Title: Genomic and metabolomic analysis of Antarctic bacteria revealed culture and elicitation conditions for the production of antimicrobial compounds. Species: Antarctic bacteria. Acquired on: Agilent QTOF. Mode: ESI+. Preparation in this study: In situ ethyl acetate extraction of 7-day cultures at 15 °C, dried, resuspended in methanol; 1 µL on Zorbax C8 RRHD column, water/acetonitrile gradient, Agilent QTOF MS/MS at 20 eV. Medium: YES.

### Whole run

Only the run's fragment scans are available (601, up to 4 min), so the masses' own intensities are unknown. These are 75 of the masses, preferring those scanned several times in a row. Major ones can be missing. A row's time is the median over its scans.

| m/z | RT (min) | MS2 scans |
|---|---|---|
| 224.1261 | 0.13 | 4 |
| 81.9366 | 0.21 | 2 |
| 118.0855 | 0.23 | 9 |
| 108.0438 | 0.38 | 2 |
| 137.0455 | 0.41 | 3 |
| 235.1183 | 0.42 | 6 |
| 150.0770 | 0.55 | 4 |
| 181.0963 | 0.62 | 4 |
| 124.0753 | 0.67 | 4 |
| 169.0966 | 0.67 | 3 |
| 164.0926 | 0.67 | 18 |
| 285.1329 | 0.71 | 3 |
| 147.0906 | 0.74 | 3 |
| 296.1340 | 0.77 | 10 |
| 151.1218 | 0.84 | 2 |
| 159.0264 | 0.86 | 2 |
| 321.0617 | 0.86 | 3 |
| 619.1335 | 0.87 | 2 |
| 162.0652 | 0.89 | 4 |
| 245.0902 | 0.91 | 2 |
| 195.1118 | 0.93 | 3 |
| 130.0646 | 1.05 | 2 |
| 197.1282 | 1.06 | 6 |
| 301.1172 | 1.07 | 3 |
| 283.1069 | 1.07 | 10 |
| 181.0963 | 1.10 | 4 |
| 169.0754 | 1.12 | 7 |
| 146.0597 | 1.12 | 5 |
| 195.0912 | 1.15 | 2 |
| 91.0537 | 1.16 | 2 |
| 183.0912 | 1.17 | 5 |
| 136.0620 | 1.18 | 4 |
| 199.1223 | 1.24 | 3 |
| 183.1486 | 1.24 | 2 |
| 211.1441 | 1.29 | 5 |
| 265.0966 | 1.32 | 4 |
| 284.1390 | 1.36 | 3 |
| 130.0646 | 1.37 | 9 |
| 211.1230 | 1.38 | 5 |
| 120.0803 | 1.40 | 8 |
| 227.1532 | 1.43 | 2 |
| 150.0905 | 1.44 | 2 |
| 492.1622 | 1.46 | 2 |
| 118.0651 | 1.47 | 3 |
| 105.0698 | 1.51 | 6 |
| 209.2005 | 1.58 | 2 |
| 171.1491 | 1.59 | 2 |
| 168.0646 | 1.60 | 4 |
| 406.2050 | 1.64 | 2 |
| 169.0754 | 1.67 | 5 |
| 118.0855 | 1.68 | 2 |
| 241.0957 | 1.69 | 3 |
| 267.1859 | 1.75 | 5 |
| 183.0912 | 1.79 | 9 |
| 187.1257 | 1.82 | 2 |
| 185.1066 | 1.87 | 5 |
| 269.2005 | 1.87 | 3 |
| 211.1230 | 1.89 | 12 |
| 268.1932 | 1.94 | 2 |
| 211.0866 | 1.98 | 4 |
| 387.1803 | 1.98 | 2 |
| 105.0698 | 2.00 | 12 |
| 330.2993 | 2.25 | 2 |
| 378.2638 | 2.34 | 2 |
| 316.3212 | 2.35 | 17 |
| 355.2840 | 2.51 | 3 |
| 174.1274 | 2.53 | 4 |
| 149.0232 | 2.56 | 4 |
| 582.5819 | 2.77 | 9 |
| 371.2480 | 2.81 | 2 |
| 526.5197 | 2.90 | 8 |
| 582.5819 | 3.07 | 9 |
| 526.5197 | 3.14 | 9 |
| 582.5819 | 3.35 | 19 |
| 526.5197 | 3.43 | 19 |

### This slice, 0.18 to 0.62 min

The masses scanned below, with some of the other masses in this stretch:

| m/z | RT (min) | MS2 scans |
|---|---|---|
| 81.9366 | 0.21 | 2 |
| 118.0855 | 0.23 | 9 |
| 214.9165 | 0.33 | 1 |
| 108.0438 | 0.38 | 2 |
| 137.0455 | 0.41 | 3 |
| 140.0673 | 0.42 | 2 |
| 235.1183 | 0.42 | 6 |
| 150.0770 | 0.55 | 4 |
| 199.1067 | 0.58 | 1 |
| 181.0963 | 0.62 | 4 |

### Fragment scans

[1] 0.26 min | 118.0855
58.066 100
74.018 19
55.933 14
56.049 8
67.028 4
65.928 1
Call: Best ion formula, uncertain: C5H12NO2+. (p = 0.84). Likely class: Carboxylic acids and derivatives.
Fragment ions: 56.049 C3H6N+; 58.066 C3H8N+

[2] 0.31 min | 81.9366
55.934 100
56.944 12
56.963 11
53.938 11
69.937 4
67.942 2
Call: Likely inorganic or metal-containing ion. (p = 0.80)

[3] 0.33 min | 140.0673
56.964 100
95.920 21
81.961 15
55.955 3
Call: Ion formula C5H11NNaO2+; adduct and structure open. This ion alone may not settle the call. Much of the strong signal is not assigned to this ion.

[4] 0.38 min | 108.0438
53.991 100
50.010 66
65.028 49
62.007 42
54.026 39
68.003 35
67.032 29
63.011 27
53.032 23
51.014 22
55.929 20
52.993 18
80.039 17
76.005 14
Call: Best ion formula, uncertain: C6H6NO+. A better scan would help confirm this. Much of the strong signal is not assigned to this ion.

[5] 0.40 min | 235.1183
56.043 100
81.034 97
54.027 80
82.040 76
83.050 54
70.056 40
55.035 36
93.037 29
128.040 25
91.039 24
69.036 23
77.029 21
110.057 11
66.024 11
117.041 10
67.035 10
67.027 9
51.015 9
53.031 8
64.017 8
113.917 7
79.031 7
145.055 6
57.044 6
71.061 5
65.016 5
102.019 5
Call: Ion formula C11H15N4O2+; adduct and structure open. A better scan would help confirm this. Much of the strong signal is not assigned to this ion.

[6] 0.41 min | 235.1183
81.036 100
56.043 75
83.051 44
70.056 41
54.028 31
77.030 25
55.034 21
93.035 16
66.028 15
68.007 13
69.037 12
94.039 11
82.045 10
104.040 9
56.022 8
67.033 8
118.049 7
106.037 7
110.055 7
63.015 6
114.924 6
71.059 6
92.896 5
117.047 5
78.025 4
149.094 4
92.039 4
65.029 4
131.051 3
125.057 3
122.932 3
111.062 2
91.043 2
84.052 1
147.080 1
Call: Ion formula C11H15N4O2+; adduct and structure open. A better scan would help confirm this. Much of the strong signal is not assigned to this ion.

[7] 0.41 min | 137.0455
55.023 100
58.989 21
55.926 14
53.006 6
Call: Best ion formula, uncertain: C5H5N4O+. Much of the strong signal is not assigned to this ion.

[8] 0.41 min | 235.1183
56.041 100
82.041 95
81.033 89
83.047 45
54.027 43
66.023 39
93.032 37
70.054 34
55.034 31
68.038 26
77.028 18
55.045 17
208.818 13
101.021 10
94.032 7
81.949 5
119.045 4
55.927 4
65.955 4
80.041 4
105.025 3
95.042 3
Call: Ion formula C11H15N4O2+; adduct and structure open. (p = 0.98). Likely class: Carboxylic acids and derivatives. A better scan would help confirm this.
Fragment ions: 81.033 C5H5O+

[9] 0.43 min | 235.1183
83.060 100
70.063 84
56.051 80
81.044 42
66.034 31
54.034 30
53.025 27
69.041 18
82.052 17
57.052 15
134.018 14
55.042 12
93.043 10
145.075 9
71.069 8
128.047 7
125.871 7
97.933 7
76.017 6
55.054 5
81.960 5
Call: Tentatively Cyclo(his-pro), O=C1C(Cc2cnc[nH]2)N=C(O)C2CCCN12 or a related isomer (C11H14N4O2, [M+H]+). (p = 0.67). Likely class: Carboxylic acids and derivatives.
Fragment ions: 54.034 C3H4N+; 55.054 C4H7+; 56.051 C3H6N+; 66.034 C4H4N+; 81.044 C4H5N2+; 83.060 C4H7N2+; 93.043 C5H5N2+; 145.075 C9H9N2+
Ranked candidates for C11H14N4O2 [M+H]+: Cyclo(his-pro), O=C1C(Cc2cnc[nH]2)N=C(O)C2CCCN12: 0.35; not listed: 0.65

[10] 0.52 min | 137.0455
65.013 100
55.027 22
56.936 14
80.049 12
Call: C5H5N4O+; most likely C5H4N4O as [M+H]+. No structure assigned. A better scan would help confirm this. (p = 0.92).
Fragment ions: 65.013 C3HN2+
Ranked candidates for C5H4N4O [M+H]+: Allopurinol, Oc1ncnc2n[nH]cc12: 0.37; 8H-purin-2-ol, Oc1ncc2c(n1)=NCN=2: 0.16; not listed: 0.47

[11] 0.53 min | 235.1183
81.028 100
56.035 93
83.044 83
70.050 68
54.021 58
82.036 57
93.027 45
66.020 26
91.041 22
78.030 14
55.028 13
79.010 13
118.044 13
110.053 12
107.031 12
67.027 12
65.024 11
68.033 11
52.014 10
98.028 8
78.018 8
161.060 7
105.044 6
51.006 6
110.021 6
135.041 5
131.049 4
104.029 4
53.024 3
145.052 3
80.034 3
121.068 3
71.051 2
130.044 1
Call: Ion formula C11H15N4O2+; adduct and structure open. A better scan would help confirm this. Much of the strong signal is not assigned to this ion.

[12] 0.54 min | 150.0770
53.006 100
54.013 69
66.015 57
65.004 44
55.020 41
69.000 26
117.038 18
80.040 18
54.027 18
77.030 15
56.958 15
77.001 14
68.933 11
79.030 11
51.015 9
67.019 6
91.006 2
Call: C6H8N5+; most likely C6H7N5 as [M+H]+. No structure assigned. Much of the strong signal is not assigned to this ion.

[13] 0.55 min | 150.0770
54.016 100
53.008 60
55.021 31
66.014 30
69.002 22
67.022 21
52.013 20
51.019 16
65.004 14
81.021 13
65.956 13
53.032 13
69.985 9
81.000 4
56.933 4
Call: C6H8N5+; most likely C6H7N5 as [M+H]+. No structure assigned. Much of the strong signal is not assigned to this ion.

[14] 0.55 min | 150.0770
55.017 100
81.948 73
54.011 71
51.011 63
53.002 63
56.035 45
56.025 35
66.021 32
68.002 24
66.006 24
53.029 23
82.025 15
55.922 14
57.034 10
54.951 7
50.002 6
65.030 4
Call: Best ion formula, uncertain: C6H8N5+. A better scan would help confirm this. Much of the strong signal is not assigned to this ion.

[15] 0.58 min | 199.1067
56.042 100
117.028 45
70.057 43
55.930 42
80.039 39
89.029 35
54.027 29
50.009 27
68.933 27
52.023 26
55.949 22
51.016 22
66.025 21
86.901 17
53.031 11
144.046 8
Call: Best ion formula, uncertain: C9H15N2O3+. A better scan would help confirm this. Much of the strong signal is not assigned to this ion.

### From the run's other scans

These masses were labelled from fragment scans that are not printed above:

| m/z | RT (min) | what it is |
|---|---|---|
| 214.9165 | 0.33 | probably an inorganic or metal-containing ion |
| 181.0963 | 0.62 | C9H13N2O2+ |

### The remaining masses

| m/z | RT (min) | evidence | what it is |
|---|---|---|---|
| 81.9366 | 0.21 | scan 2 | probably an inorganic or metal-containing ion |
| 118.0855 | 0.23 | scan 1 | tentatively C5H12NO2+ |
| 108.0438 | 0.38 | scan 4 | tentatively C6H6NO+ (the spectrum may be mixed) |
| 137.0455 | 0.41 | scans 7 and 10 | probably C5H4N4O [M+H]+ |
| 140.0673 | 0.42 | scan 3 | probably C5H11NNaO2+ (the spectrum may be mixed) |
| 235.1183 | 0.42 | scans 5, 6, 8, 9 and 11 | tentatively Cyclo(his-pro) or an isomer, C11H14N4O2 [M+H]+ |
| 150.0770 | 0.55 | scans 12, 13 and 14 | probably C6H7N5 [M+H]+ (the spectrum may be mixed) |
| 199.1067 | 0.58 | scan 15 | tentatively C9H15N2O3+ (the spectrum may be mixed) |